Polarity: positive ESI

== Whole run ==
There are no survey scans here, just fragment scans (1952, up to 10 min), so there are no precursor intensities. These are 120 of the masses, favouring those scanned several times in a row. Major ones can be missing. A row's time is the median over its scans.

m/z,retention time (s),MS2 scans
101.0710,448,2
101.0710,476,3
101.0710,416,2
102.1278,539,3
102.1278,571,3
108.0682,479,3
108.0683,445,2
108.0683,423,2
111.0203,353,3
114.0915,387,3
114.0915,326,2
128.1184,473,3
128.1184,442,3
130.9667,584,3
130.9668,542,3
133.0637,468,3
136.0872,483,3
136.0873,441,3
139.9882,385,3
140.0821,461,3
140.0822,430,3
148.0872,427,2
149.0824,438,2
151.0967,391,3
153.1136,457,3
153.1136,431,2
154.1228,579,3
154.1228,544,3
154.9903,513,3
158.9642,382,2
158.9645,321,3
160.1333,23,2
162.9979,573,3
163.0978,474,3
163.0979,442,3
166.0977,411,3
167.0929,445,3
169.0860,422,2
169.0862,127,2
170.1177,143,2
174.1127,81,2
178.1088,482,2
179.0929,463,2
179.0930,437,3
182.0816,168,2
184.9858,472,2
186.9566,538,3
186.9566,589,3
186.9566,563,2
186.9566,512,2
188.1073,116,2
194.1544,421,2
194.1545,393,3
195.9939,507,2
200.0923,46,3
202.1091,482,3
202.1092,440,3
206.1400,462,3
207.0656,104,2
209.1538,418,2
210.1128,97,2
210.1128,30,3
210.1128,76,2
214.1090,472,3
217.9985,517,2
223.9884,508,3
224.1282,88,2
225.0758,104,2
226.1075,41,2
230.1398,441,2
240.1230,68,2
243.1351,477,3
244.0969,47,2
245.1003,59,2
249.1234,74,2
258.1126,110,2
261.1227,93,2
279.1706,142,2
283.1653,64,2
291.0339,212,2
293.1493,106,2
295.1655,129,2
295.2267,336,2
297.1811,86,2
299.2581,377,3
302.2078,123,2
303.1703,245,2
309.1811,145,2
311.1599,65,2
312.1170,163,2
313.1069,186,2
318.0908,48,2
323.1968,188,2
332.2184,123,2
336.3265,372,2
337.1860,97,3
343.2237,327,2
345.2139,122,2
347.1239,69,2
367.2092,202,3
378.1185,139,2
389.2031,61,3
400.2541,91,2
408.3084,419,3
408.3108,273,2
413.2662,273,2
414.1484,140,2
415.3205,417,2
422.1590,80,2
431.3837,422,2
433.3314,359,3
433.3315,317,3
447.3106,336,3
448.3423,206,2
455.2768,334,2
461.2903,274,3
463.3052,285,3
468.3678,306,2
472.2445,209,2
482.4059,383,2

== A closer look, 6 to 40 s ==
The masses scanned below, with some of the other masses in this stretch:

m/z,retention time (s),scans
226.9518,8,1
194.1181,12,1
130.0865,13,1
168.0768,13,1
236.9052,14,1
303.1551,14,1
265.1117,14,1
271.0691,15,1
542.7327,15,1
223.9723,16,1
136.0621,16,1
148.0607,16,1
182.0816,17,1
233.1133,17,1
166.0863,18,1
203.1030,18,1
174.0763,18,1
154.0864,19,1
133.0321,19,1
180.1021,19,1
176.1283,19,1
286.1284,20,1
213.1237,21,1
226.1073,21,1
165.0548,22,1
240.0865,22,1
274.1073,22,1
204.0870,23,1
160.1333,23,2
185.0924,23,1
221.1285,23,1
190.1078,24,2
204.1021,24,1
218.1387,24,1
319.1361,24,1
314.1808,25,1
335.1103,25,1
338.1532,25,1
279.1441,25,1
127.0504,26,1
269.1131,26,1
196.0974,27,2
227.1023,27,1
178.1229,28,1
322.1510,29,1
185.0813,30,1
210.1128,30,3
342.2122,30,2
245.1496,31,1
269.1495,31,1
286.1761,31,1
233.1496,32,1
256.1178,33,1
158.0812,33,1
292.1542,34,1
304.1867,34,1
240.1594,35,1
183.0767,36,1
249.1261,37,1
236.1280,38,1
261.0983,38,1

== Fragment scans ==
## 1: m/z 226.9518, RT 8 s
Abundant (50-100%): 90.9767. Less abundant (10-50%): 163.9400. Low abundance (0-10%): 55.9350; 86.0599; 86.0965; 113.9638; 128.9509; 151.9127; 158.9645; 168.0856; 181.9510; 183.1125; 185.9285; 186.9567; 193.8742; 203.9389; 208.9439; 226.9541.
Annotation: Reads as salt cluster ion.

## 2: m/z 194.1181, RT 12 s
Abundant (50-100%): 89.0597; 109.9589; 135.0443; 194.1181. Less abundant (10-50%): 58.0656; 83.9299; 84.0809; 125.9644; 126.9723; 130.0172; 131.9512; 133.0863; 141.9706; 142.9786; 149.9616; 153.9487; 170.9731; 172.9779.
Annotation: Ion formula probably C11H16NO2+. Some main peaks are unassigned, so the spectrum may be mixed.

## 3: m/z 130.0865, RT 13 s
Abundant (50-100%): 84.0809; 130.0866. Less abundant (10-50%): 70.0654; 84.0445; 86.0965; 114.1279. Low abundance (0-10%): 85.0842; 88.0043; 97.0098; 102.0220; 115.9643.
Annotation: C6H12NO2+; most likely C6H11NO2 as [M+H]+. No structure assigned.
Annotated peaks:
  70.0654 C4H8N+ (loss of C2H4O2)
  84.0445 C4H6NO+ (loss of C2H6O)
  84.0809 C5H10N+ (loss of CH2O2)
  86.0965 C5H12N+ (loss of CO2)
  130.0866 precursor

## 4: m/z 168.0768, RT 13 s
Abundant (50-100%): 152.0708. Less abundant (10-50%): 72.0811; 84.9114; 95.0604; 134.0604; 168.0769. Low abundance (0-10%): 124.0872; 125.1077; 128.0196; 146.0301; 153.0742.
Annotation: The ion is C7H10N3O2+. Another ion of the same compound would help confirm this. Some main peaks are unassigned, so the spectrum may be mixed.

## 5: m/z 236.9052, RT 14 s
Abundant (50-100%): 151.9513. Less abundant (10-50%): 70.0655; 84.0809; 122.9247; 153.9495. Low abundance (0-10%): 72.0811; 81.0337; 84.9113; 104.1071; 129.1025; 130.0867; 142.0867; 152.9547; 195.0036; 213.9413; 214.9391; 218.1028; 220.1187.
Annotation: Unassigned.

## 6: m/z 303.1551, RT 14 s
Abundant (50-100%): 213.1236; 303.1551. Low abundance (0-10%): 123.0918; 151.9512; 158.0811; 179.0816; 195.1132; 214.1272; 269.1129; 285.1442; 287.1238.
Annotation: Ion formula probably C13H23N2O6+. This spectrum alone may not be enough to confirm it.
Annotated peaks:
  123.0918 C7H11N2+
  213.1236 C10H17N2O3+ (loss of C3H6O3)
  303.1551 precursor
Chance of each structure for C13H22N2O6 [M+H]+:
  Mycosporine glutaminol, COC1=C(NC(CO)CCC(N)=O)CC(O)(CO)CC1=O 0.28
  Mycosporine-ornithine, COC1=C(NCCCC(N)C(=O)O)CC(O)(CO)CC1=O 0.03
  something else 0.69

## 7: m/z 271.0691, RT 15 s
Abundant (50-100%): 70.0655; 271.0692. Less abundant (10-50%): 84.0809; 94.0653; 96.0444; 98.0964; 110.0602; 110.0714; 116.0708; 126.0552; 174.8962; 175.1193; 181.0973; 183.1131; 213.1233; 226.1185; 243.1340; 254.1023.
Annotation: Ion formula probably C9H16KN2O5+. Another ion of the same compound would help confirm this.
Annotated peaks:
  70.0655 C4H8N+
  84.0809 C5H10N+
  94.0653 C6H8N+
  96.0444 C5H6NO+
  98.0964 C6H12N+
  110.0602 C6H8NO+
  116.0708 C5H10NO2+
  126.0552 C6H8NO2+
  181.0973 C9H13N2O2+
  271.0692 precursor

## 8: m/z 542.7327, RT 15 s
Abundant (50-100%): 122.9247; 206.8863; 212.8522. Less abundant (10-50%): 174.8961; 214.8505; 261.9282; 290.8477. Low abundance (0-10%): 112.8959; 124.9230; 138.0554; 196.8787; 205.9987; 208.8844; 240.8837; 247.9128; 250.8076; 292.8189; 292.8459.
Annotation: Reads as inorganic or metal-containing ion.

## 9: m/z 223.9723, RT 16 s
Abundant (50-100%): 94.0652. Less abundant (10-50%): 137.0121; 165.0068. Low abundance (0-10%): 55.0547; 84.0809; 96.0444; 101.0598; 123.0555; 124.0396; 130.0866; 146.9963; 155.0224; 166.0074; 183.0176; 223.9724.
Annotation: No confident match or formula.

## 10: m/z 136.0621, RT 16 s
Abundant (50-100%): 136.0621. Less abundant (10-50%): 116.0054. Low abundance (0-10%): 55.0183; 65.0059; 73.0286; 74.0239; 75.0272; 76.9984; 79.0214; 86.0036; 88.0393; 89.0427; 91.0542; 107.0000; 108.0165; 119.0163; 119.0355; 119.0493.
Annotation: Ion formula probably C5H6N5+. A better scan would help confirm this.

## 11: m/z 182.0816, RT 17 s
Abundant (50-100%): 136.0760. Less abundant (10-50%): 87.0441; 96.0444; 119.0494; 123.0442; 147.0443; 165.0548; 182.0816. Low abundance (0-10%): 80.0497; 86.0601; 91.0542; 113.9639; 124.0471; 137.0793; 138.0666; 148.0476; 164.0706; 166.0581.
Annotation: Tentative: Tyrosine (C9H11NO3, [M+H]+), NC(Cc1ccc(O)cc1)C(=O)O, or a close isomer. Compound class: Organic acids and derivatives / Carboxylic acids and derivatives.
Annotated peaks:
  91.0542 C7H7+ (loss of C2H5NO3)
  119.0494 C8H7O+ (loss of CH5NO2)
  123.0442 C7H7O2+ (loss of C2H5NO)
  136.0760 C8H10NO+ (loss of CH2O2)
  147.0443 C9H7O2+ (loss of H2O + NH3)
  165.0548 C9H9O3+ (loss of NH3)
  182.0816 precursor

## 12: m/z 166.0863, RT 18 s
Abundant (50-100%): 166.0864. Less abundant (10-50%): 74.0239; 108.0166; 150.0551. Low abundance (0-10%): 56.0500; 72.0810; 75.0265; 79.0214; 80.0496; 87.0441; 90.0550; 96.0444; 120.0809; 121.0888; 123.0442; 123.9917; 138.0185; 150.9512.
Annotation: C9H12NO2+; most likely C9H11NO2 as [M+H]+. No structure assigned. A better scan would help confirm this.
Annotated peaks:
  56.0500 C3H6N+
  74.0239 C2H4NO2+ (loss of C7H8)
  80.0496 C5H6N+ (loss of C4H6O2)
  87.0441 C4H7O2+ (loss of C5H5N)
  90.0550 C3H8NO2+ (loss of C6H4)
  96.0444 C5H6NO+ (loss of C4H6O)
  120.0809 C8H10N+ (loss of CH2O2)
  121.0888 C8H11N+•
  123.0442 C7H7O2+ (loss of C2H5N)
  150.0551 C8H8NO2+ (loss of CH4)
  166.0864 precursor
Chance of each structure for C9H11NO2 [M+H]+:
  4-(Dimethylamino)benzoic acid, CN(C)c1ccc(C(=O)O)cc1 0.16
  something else 0.84

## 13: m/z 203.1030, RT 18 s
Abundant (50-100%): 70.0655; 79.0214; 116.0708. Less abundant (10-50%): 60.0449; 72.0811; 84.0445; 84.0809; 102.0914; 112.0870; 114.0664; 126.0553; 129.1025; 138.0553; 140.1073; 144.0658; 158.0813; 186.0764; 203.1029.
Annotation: [M+H]+ of C8H14N2O4; a weak lead is Ser-Pro, NC(CO)C(=O)N1CCCC1C(=O)O or something close to it. Likely class: Carboxylic acids and derivatives.
Annotated peaks:
  60.0449 C2H6NO+
  70.0655 C4H8N+
  72.0811 C4H10N+
  84.0445 C4H6NO+
  84.0809 C5H10N+
  102.0914 C5H12NO+
  116.0708 C5H10NO2+ (loss of C3H5NO2)
  126.0553 C6H8NO2+ (loss of C2H7NO2)
  129.1025 C6H13N2O+ (loss of C2H2O3)
  138.0553 C7H8NO2+
  144.0658 C6H10NO3+ (loss of C2H5NO)
  158.0813 C7H12NO3+ (loss of CH3NO)
  186.0764 C8H12NO4+ (loss of NH3)
  203.1029 precursor

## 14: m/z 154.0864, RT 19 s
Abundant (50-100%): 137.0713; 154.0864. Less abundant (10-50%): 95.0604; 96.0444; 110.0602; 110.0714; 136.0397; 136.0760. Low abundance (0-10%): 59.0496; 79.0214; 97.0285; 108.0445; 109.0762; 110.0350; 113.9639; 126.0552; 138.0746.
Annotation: Ion formula probably C8H12NO2+.

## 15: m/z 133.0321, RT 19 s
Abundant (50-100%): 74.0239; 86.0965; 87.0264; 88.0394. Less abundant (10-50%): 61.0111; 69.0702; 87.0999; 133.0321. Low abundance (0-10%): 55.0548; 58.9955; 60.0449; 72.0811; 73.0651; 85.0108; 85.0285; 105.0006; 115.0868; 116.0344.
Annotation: Mass differences fit CH2O2 to 87.0264. Fragments with one fitting formula: 85.0285 C4H5O2+, 73.0651 C4H9O+, 69.0702 C5H9+.

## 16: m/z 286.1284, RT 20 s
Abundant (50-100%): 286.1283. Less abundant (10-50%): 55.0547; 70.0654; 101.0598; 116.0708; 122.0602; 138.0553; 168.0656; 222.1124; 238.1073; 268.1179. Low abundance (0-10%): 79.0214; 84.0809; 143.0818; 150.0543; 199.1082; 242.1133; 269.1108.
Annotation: Ion formula probably C13H20NO6+. This spectrum alone may not be enough to confirm it.
Annotated peaks:
  55.0547 C4H7+
  70.0654 C4H8N+
  84.0809 C5H10N+
  101.0598 C5H9O2+
  116.0708 C5H10NO2+
  122.0602 C7H8NO+
  138.0553 C7H8NO2+
  150.0543 C8H8NO2+
  168.0656 C8H10NO3+
  222.1124 C12H16NO3+ (loss of CH2O2 + H2O)
  238.1073 C12H16NO4+ (loss of CH4O2)
  268.1179 C13H18NO5+ (loss of H2O)
  286.1283 precursor

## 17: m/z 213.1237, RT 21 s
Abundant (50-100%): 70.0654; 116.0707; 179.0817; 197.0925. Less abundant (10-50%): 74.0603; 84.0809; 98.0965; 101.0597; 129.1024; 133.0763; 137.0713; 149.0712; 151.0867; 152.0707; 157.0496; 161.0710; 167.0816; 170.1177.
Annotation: [M+H]+ of C10H16N2O3; a weak lead is Pro-Pro, O=C(O)C1CCCN1C(=O)C1CCCN1 or something close to it. Likely class: Carboxylic acids and derivatives. A better scan would help confirm this.
Annotated peaks:
  70.0654 C4H8N+
  74.0603 C3H8NO+
  84.0809 C5H10N+
  98.0965 C6H12N+
  101.0597 C5H9O2+
  116.0707 C5H10NO2+ (loss of C5H7NO)
  129.1024 C6H13N2O+ (loss of C4H4O2)
  133.0763 C8H9N2+
  137.0713 C7H9N2O+ (loss of C3H8O2)
  149.0712 C8H9N2O+
  151.0867 C8H11N2O+ (loss of C2H6O2)
  152.0707 C8H10NO2+ (loss of C2H7NO)
  161.0710 C9H9N2O+
  167.0816 C8H11N2O2+ (loss of C2H6O)
  170.1177 C9H16NO2+ (loss of HNCO)
  179.0817 C9H11N2O2+
  197.0925 C9H13N2O3+ (loss of CH4)

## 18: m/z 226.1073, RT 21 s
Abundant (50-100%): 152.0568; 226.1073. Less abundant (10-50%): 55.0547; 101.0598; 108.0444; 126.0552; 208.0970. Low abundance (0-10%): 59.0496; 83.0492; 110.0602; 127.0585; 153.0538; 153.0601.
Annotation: Ion formula probably C11H16NO4+.
Annotated peaks:
  55.0547 C4H7+
  83.0492 C5H7O+
  101.0598 C5H9O2+
  108.0444 C6H6NO+
  126.0552 C6H8NO2+
  208.0970 C11H14NO3+ (loss of H2O)
  226.1073 precursor
Chance of each structure for C11H15NO4 [M+H]+:
  Cc1cc(O)cc(=O)n1CCCCC(=O)O (in silico) 0.06
  5-(3-hydroxy-2-methyl-4-oxo-1-pyridinyl)pentanoic acid, Cc1c(O)c(=O)ccn1CCCCC(=O)O 0.04
  something else 0.90

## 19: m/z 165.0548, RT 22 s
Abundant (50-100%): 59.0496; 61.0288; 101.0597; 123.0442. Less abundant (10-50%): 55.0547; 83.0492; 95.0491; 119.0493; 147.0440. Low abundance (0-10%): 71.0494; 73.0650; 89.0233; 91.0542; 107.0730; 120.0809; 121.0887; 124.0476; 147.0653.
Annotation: Appears at about the same time as scan 11, and the two masses fit one molecule, C9H11NO3, as [M+H]+ there and [M+H-NH3]+ here. The ion is then C9H9O3+.
Annotated peaks:
  61.0288 C2H5O2+
  83.0492 C5H7O+ (loss of C4H2O2)
  89.0233 C3H5O3+ (loss of C6H4)
  91.0542 C7H7+ (loss of C2H2O3)
  95.0491 C6H7O+ (loss of C3H2O2)
  119.0493 C8H7O+ (loss of CH2O2)
  123.0442 C7H7O2+ (loss of C2H2O)
  147.0440 C9H7O2+ (loss of H2O)

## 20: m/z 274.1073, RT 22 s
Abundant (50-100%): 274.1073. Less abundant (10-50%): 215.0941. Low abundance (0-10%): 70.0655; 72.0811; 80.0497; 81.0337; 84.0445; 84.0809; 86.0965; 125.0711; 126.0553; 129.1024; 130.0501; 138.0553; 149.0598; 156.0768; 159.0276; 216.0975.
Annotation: Ion formula probably C15H16NO4+. A better scan would help confirm this.
Annotated peaks:
  72.0811 C4H10N+
  80.0497 C5H6N+
  84.0809 C5H10N+
  138.0553 C7H8NO2+
  215.0941 C13H13NO2+•
  274.1073 precursor
Chance of each structure for C15H15NO4 [M+H]+:
  Zelandopam, Oc1ccc(C2CNCc3c2ccc(O)c3O)cc1O 0.18
  something else 0.82

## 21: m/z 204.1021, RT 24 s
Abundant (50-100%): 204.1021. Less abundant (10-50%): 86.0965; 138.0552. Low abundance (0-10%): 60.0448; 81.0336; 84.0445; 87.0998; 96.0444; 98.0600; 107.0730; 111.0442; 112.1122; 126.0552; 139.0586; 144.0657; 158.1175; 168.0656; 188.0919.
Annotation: Ion formula probably C12H14NO2+.

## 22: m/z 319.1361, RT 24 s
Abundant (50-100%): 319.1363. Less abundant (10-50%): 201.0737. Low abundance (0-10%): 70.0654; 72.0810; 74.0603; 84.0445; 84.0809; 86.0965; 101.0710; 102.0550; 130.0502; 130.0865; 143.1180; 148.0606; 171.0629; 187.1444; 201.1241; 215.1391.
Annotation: Fragments with one fitting formula: 148.0606 C5H10NO4+, 143.1180 C7H15N2O+, 130.0865 C6H12NO2+, 130.0502 C5H8NO3+, 102.0550 C4H8NO2+, 101.0710 C4H9N2O+, 86.0965 C5H12N+, 84.0809 C5H10N+, 84.0445 C4H6NO+, 74.0603 C3H8NO+, 72.0810 C4H10N+, 70.0654 C4H8N+.

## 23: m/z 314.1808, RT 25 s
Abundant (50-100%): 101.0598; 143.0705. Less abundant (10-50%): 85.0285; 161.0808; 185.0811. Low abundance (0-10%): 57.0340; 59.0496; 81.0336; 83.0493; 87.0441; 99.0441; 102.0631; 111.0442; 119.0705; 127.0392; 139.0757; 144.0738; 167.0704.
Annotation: C12H28NO8+; most likely C12H24O8 as [M+NH4]+. No structure assigned.
Annotated peaks:
  57.0340 C3H5O+
  59.0496 C3H7O+
  81.0336 C5H5O+
  83.0493 C5H7O+
  85.0285 C4H5O2+
  87.0441 C4H7O2+
  101.0598 C5H9O2+
  111.0442 C6H7O2+
  119.0705 C5H11O3+
  143.0705 C7H11O3+
  161.0808 C7H13O4+
  167.0704 C9H11O3+
  185.0811 C9H13O4+

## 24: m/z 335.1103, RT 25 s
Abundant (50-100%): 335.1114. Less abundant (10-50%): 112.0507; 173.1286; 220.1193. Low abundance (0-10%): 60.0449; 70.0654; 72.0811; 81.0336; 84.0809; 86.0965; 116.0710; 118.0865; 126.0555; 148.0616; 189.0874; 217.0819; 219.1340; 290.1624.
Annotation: Comes out with scan 23, and together they fit one molecule, C12H24O8, as [M+NH4]+ there and [M+K]+ here. Without that clue: Fragments with one fitting formula: 173.1286 C8H17N2O2+, 148.0616 C6H6N5+, 126.0555 C6H8NO2+, 118.0865 C5H12NO2+, 116.0710 C5H10NO2+, 112.0507 C4H6N3O+, 86.0965 C5H12N+, 84.0809 C5H10N+, 81.0336 C5H5O+, 72.0811 C4H10N+, 70.0654 C4H8N+, 60.0449 C2H6NO+.

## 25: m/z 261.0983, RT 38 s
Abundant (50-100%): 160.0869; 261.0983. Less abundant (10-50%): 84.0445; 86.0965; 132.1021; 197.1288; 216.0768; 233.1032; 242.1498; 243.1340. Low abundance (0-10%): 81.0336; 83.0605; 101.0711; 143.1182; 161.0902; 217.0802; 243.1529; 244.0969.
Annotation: Mass differences fit CO to 233.1032, CH3NO to 216.0768. Fragments with one fitting formula: 160.0869 C9H10N3+, 143.1182 C7H15N2O+, 132.1021 C6H14NO2+, 101.0711 C4H9N2O+, 86.0965 C5H12N+, 84.0445 C4H6NO+, 83.0605 C4H7N2+, 81.0336 C5H5O+. Ranked ion formulas (unconfirmed): C12H13N4O3+ 0.32.

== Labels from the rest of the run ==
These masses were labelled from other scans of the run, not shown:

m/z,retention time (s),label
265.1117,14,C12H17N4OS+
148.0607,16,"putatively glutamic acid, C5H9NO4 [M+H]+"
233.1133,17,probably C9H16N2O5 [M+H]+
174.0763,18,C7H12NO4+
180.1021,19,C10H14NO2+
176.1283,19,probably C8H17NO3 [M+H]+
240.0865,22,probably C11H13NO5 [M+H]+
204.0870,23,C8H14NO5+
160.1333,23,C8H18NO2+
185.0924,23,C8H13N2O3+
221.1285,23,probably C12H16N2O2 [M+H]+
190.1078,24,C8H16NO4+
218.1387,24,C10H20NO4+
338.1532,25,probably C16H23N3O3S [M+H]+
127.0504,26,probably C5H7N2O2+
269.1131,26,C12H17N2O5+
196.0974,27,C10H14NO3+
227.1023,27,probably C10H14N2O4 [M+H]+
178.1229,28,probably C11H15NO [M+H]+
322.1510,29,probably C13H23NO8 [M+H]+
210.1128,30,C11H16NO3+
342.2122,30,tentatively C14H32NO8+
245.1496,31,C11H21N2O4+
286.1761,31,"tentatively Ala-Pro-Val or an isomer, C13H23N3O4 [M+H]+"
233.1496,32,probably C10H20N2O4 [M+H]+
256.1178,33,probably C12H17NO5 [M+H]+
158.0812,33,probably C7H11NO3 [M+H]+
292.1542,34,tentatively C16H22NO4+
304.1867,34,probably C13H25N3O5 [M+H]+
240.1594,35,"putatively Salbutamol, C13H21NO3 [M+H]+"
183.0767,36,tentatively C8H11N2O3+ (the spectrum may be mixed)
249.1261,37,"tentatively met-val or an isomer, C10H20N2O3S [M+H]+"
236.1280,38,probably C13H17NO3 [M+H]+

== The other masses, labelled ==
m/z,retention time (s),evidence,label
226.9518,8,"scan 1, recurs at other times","probably a salt cluster ion (perhaps background, or a peak's tail)"
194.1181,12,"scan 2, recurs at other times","tentatively C11H16NO2+ (the spectrum may be mixed) (perhaps background, or a peak's tail)"
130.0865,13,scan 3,probably C6H11NO2 [M+H]+
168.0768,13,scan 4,probably C7H10N3O2+ (the spectrum may be mixed)
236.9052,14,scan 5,not assigned
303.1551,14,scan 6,tentatively C13H23N2O6+
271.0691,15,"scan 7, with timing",probably [M+K]+ of the molecule that gives 233.1133 (C9H16N2O5)
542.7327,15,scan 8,probably an inorganic or metal-containing ion
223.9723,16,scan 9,not assigned
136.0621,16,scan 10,tentatively C5H6N5+
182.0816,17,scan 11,"tentatively Tyrosine or an isomer, C9H11NO3 [M+H]+"
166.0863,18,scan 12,probably C9H11NO2 [M+H]+
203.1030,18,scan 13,"tentatively Ser-Pro or an isomer, C8H14N2O4 [M+H]+"
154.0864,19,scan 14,tentatively C8H12NO2+
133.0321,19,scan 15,not assigned
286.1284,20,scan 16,tentatively C13H20NO6+
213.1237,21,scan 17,"tentatively Pro-Pro or an isomer, C10H16N2O3 [M+H]+"
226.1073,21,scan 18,tentatively C11H16NO4+
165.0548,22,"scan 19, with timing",probably [M+H-NH3]+ of the molecule that gives 182.0816 (tentatively Tyrosine or an isomer)
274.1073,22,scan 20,tentatively C15H16NO4+
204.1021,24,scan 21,tentatively C12H14NO2+
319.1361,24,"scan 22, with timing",probably [M+Na]+ of the molecule that gives 314.1808 (C12H24O8)
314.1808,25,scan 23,probably C12H24O8 [M+NH4]+
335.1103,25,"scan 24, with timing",probably [M+K]+ of the molecule that gives 314.1808 (C12H24O8)
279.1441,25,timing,probably [M+H-H2O]+ of the molecule that gives 314.1808 (C12H24O8)
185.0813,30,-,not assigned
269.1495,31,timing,probably [M+H-NH3]+ of the molecule that gives 286.1761 (tentatively Ala-Pro-Val or an isomer)
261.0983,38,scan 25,not assigned

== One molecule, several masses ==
- At 17 s, 2 masses probably come from one molecule, tentatively Tyrosine or an isomer (C9H11NO3): 182.0816 [M+H]+ and 165.0548 [M+H-NH3]+.
- At 17 s, 2 masses probably come from one molecule, C9H16N2O5: 233.1133 [M+H]+ and 271.0691 [M+K]+.
- At 25 s, 4 masses probably come from one molecule, C12H24O8: 314.1808 [M+NH4]+, 319.1361 [M+Na]+, 335.1103 [M+K]+ and 279.1441 [M+H-H2O]+.
- At 31 s, 2 masses probably come from one molecule, tentatively Ala-Pro-Val or an isomer (C13H23N3O4): 286.1761 [M+H]+ and 269.1495 [M+H-NH3]+.